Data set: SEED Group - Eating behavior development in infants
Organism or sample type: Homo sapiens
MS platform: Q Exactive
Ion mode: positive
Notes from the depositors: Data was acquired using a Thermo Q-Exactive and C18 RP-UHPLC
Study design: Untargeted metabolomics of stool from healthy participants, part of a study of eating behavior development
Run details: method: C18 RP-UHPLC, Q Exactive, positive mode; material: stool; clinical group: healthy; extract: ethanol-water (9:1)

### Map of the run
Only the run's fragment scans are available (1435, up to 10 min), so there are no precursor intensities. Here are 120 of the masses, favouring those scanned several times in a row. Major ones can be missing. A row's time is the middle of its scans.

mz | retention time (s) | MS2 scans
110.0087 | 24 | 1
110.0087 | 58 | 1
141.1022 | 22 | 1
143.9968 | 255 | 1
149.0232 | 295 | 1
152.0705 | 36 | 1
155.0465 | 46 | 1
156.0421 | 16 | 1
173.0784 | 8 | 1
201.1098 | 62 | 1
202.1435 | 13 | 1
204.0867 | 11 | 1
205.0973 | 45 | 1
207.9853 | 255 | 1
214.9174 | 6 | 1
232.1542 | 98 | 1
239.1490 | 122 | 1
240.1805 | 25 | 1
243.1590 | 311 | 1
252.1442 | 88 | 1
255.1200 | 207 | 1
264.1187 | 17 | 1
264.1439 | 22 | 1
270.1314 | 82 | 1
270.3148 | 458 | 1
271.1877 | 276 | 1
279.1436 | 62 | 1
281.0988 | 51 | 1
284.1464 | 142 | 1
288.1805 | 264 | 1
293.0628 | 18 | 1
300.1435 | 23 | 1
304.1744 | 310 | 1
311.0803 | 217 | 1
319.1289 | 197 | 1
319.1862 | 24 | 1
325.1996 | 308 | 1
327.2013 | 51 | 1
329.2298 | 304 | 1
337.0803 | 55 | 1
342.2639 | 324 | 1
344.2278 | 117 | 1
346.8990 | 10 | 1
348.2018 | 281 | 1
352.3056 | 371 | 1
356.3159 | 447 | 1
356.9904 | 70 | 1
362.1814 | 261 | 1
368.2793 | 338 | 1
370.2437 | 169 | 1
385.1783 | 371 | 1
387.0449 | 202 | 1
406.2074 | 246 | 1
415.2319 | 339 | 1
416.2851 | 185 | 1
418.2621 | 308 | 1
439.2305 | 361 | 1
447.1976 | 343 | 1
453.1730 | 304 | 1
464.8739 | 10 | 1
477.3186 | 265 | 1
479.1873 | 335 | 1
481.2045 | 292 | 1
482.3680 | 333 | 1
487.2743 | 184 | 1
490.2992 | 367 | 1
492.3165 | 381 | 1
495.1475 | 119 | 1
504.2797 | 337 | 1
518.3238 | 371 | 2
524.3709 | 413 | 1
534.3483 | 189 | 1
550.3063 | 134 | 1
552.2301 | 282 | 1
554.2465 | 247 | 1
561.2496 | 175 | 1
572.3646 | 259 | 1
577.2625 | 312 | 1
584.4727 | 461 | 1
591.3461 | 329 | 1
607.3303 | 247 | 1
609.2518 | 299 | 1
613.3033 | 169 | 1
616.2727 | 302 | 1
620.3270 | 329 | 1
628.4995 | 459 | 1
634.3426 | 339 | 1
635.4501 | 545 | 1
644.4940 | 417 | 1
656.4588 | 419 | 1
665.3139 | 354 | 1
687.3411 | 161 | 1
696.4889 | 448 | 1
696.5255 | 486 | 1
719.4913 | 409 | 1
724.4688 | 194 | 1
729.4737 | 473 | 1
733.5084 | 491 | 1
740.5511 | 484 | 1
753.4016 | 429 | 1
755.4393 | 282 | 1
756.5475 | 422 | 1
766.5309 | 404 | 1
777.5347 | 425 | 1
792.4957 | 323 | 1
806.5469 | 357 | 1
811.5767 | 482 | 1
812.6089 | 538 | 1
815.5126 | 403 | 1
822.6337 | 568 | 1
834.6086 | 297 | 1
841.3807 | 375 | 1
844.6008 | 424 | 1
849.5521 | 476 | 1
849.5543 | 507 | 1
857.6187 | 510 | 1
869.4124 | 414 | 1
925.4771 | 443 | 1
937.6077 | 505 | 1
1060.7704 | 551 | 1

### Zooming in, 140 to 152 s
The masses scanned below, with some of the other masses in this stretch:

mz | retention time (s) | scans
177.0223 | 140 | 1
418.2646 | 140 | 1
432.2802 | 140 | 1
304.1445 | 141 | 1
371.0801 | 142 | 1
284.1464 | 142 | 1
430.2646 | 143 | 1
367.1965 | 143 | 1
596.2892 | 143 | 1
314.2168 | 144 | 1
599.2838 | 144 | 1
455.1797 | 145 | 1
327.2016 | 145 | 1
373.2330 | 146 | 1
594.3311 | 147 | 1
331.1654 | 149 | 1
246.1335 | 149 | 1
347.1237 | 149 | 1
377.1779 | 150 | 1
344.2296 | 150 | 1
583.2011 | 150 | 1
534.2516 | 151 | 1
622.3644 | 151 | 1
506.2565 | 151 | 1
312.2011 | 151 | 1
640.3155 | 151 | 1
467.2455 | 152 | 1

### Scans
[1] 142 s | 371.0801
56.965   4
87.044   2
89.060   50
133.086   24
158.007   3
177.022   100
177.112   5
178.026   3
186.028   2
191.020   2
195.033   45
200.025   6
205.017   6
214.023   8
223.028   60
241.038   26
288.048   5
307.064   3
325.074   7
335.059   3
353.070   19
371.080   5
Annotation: Reads as metal adduct ion. A better scan would help confirm this. Confidence 0.77.

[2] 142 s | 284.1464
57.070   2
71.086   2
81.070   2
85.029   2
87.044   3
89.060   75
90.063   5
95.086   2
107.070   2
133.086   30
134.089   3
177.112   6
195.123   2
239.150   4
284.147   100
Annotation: By mass alone: 89.060 C4H9O2+. Often a marker: 89.060 (polyethylene glycol unit); isomers are possible.

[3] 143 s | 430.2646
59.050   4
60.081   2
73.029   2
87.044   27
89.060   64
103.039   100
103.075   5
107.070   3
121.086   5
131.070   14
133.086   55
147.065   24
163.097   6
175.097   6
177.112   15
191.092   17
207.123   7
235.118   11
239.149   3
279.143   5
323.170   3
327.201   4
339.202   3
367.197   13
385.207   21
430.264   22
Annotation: Tentatively CCOC(=O)COCCOCCOCCOCCOCCOCCOCCO (C18H36O10, [M+NH4]+). Confidence 0.68. Class: Carboxylic acids and derivatives.
Assigned peaks: m/z 430.264 C18H40NO10+ (precursor) | m/z 385.207 C16H33O10+ | m/z 367.197 C16H31O9+ | m/z 327.201 C14H31O8+ | m/z 235.118 C10H19O6+ | m/z 207.123 C9H19O5+ | m/z 191.092 C8H15O5+ | m/z 177.112 C8H17O4+ | m/z 175.097 C8H15O4+ | m/z 163.097 C7H15O4+ | m/z 147.065 C6H11O4+ | m/z 131.070 C6H11O3+ | m/z 121.086 C5H13O3+ | m/z 103.075 C5H11O2+ | m/z 103.039 C4H7O3+ | m/z 89.060 C4H9O2+ | m/z 87.044 C4H7O2+ | m/z 59.050 C3H7O+
Ranked candidates for C18H36O10 [M+NH4]+: CCOC(=O)COCCOCCOCCOCCOCCOCCOCCO, p=0.68 | COC(=O)CCOCCOCCOCCOCCOCCOCCOCCO, p=0.05 | not listed, p=0.27

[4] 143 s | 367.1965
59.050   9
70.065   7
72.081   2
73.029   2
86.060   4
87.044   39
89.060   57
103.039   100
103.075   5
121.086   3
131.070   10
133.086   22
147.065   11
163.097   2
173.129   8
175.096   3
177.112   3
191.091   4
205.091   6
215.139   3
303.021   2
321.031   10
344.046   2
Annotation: Ion C16H31O9+, likely [M+H]+ of C16H30O9; structure open. Confidence 0.92.
Assigned peaks: m/z 147.065 C6H11O4+ | m/z 131.070 C6H11O3+ | m/z 103.075 C5H11O2+ | m/z 103.039 C4H7O3+ | m/z 89.060 C4H9O2+ | m/z 87.044 C4H7O2+ | m/z 59.050 C3H7O+
Ranked candidates for C16H30O9 [M+H]+: O=C1COCCOCCOCCOCCOCCOCCOCCO1 (in silico), p=0.17 | not listed, p=0.83

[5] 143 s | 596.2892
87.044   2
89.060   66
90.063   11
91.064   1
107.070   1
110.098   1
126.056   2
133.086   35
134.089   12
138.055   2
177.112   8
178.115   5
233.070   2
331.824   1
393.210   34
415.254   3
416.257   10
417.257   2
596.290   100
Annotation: Losses from the precursor: C8H13NO5 to 393.210. By mass alone: 89.060 C4H9O2+. Often a marker: 89.060 (polyethylene glycol unit); isomers are possible.

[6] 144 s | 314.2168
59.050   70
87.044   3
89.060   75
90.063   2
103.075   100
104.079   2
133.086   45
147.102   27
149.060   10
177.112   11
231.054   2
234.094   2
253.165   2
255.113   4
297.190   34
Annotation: Likely hexaethylene glycol monomethyl ether, COCCOCCOCCOCCOCCOCCO (C13H28O7, [M+NH4]+). Confidence 0.78. Class: Organooxygen compounds.
Assigned peaks: m/z 297.190 C13H29O7+ | m/z 149.060 C9H9O2+ | m/z 147.102 C7H15O3+ from *CCOCCOCCOC | m/z 103.075 C5H11O2+ from *CCOCCOC | m/z 89.060 C4H9O2+ | m/z 59.050 C3H7O+
Ranked candidates for C13H28O7 [M+NH4]+: hexaethylene glycol monomethyl ether, COCCOCCOCCOCCOCCOCCO, p=0.78 | not listed, p=0.22

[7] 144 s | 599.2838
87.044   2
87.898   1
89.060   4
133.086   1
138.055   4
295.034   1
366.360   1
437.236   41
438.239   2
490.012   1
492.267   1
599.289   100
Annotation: By mass alone: 138.055 C7H8NO2+, 89.060 C4H9O2+.

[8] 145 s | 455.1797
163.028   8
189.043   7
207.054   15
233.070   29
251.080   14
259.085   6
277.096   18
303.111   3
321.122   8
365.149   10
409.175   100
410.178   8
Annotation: Reads as metal adduct ion. Confidence 0.56.

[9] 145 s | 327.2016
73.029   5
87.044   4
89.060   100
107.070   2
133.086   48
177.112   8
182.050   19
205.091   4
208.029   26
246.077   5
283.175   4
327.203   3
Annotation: C14H30O8, seen as [M+H]+; assigned to heptaethylene glycol, OCCOCCOCCOCCOCCOCCOCCO. Confidence 0.97. Class: Organooxygen compounds.
Assigned peaks: m/z 327.203 C14H31O8+ (precursor) | m/z 283.175 C12H27O7+ | m/z 177.112 C8H17O4+ from *CCOCCOCCOCCO | m/z 89.060 C4H9O2+ from *CCOCCO | m/z 87.044 C4H7O2+ | m/z 73.029 C3H5O2+
Ranked candidates for C14H30O8 [M+H]+: heptaethylene glycol, OCCOCCOCCOCCOCCOCCOCCO, p=0.97 | not listed, p=0.03

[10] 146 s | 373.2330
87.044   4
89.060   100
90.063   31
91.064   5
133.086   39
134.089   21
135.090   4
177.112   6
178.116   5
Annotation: By mass alone: 89.060 C4H9O2+. Often a marker: 89.060 (polyethylene glycol unit); isomers are possible.

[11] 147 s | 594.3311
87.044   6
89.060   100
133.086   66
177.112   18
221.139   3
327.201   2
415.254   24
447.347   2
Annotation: Ion C24H52NO15+, likely [M+NH4]+ of C24H48O15; structure open. Confidence 0.99. Class: Organooxygen compounds.
Assigned peaks: m/z 415.254 C18H39O10+ | m/z 177.112 C8H17O4+ | m/z 89.060 C4H9O2+ | m/z 87.044 C4H7O2+
Ranked candidates for C24H48O15 [M+NH4]+: OCCOCCOCCOCCOCCOCCOCCOCCOCCOC1OC(CO)C(O)C(O)C1O (in silico), p=0.21 | not listed, p=0.79

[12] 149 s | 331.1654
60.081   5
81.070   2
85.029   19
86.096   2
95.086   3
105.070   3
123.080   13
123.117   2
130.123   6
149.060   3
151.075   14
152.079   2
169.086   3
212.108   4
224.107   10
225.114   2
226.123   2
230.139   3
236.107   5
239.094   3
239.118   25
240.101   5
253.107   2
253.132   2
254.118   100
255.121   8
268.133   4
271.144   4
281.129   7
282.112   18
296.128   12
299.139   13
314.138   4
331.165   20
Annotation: Ion C18H23N2O4+, likely [M+H]+ of C18H22N2O4; structure open. Confidence 0.79.
Assigned peaks: m/z 331.165 C18H23N2O4+ (precursor) | m/z 314.138 C18H20NO4+ | m/z 299.139 C17H19N2O3+ | m/z 296.128 C18H18NO3+ | m/z 282.112 C17H16NO3+ | m/z 281.129 C17H17N2O2+ | m/z 254.118 C16H16NO2+ | m/z 240.101 C15H14NO2+ | m/z 239.118 C15H15N2O+ | m/z 236.107 C16H14NO+ | m/z 224.107 C15H14NO+ | m/z 151.075 C9H11O2+ | m/z 130.123 C7H16NO+ | m/z 123.080 C8H11O+ | m/z 85.029 C4H5O2+ | m/z 60.081 C3H10N+

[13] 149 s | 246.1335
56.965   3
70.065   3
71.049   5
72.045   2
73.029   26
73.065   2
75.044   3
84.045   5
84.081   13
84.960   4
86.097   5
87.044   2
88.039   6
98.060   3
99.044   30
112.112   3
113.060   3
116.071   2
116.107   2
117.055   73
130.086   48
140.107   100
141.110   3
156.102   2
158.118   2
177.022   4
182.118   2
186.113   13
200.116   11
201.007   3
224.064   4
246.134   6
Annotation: Ion C11H20NO5+, likely [M+H]+ of C11H19NO5; structure open. Confidence 0.81. Class: Carboxylic acids and derivatives.
Assigned peaks: m/z 246.134 C11H20NO5+ (precursor) | m/z 186.113 C9H16NO3+ | m/z 140.107 C8H14NO+ | m/z 130.086 C6H12NO2+ | m/z 117.055 C5H9O3+ | m/z 99.044 C5H7O2+ | m/z 88.039 C3H6NO2+ | m/z 86.097 C5H12N+ | m/z 84.081 C5H10N+ | m/z 84.045 C4H6NO+ | m/z 73.029 C3H5O2+ | m/z 71.049 C4H7O+

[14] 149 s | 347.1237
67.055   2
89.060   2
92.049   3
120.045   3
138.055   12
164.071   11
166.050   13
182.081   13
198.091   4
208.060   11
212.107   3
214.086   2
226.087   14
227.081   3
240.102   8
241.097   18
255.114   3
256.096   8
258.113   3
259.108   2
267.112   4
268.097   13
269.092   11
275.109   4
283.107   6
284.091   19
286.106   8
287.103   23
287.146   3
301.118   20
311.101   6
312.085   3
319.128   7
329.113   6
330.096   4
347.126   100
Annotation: Ion C17H19N2O6+, likely [M+H]+ of C17H18N2O6; structure open. Confidence 0.80.
Assigned peaks: m/z 347.126 C17H19N2O6+ (precursor) | m/z 330.096 C17H16NO6+ | m/z 329.113 C17H17N2O5+ | m/z 319.128 C16H19N2O5+ | m/z 311.101 C17H15N2O4+ | m/z 301.118 C16H17N2O4+ | m/z 287.103 C15H15N2O4+ | m/z 286.106 C16H16NO4+ | m/z 284.091 C16H14NO4+ | m/z 283.107 C16H15N2O3+ | m/z 269.092 C15H13N2O3+ | m/z 268.097 C16H14NO3+ | m/z 267.112 C16H15N2O2+ | m/z 259.108 C14H15N2O3+ | m/z 258.113 C15H16NO3+ | m/z 256.096 C15H14NO3+ | m/z 255.114 C15H15N2O2+ | m/z 241.097 C14H13N2O2+ | m/z 240.102 C15H14NO2+ | m/z 227.081 C13H11N2O2+ | m/z 226.087 C14H12NO2+ | m/z 214.086 C13H12NO2+ | m/z 212.107 C14H14NO+ | m/z 208.060 C10H10NO4+ | m/z 198.091 C13H12NO+ | m/z 182.081 C9H12NO3+ | m/z 166.050 C8H8NO3+ | m/z 164.071 C9H10NO2+ | m/z 138.055 C7H8NO2+ | m/z 120.045 C7H6NO+ | m/z 92.049 C6H6N+ | m/z 89.060 C4H9O2+ | m/z 67.055 C5H7+

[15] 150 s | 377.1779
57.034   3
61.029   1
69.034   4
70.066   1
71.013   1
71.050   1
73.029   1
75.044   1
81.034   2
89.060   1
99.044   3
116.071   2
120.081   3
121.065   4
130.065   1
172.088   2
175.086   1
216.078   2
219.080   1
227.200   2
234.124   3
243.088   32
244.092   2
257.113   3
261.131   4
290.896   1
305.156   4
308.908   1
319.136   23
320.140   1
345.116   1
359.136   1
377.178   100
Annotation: By mass alone: 121.065 C8H9O+, 120.081 C8H10N+, 116.071 C5H10NO2+, 99.044 C5H7O2+, 69.034 C4H5O+, 57.034 C3H5O+.

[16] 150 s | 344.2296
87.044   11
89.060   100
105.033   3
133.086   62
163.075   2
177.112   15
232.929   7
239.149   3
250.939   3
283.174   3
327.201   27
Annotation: C14H30O8, seen as [M+NH4]+; assigned to heptaethylene glycol, OCCOCCOCCOCCOCCOCCOCCO. Confidence 0.95. Class: Organooxygen compounds.
Assigned peaks: m/z 327.201 C14H31O8+ | m/z 177.112 C8H17O4+ from *CCOCCOCCOCCO | m/z 89.060 C4H9O2+ from *CCOCCO | m/z 87.044 C4H7O2+
Ranked candidates for C14H30O8 [M+NH4]+: heptaethylene glycol, OCCOCCOCCOCCOCCOCCOCCO, p=0.95 | not listed, p=0.05

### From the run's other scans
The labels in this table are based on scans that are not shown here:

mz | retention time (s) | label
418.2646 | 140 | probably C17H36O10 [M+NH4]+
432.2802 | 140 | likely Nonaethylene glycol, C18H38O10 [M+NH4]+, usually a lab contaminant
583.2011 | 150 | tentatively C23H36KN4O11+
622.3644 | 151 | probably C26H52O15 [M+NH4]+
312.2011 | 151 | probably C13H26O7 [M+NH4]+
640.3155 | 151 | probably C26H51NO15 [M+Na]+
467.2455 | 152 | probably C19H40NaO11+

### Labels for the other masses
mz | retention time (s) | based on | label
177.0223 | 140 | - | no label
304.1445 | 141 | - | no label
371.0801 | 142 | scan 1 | probably a metal adduct ion
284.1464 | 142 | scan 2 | no label
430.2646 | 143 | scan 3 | tentatively CCOC(=O)COCCOCCOCCOCCOCCOCCOCCO, C18H36O10 [M+NH4]+, usually a lab contaminant
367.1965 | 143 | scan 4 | probably C16H30O9 [M+H]+
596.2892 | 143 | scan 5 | no label
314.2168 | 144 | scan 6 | likely hexaethylene glycol monomethyl ether, C13H28O7 [M+NH4]+, usually a lab contaminant
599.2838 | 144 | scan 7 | no label
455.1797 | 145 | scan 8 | probably a metal adduct ion
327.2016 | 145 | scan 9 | heptaethylene glycol, C14H30O8 [M+H]+, usually a lab contaminant
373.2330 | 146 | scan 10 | no label
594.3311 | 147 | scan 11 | probably C24H48O15 [M+NH4]+, in a PEG-type series, so probably a contaminant
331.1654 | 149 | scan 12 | probably C18H22N2O4 [M+H]+
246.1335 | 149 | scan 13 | probably C11H19NO5 [M+H]+
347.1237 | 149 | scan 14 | probably C17H18N2O6 [M+H]+
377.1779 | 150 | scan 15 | no label
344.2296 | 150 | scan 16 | heptaethylene glycol, C14H30O8 [M+NH4]+, usually a lab contaminant
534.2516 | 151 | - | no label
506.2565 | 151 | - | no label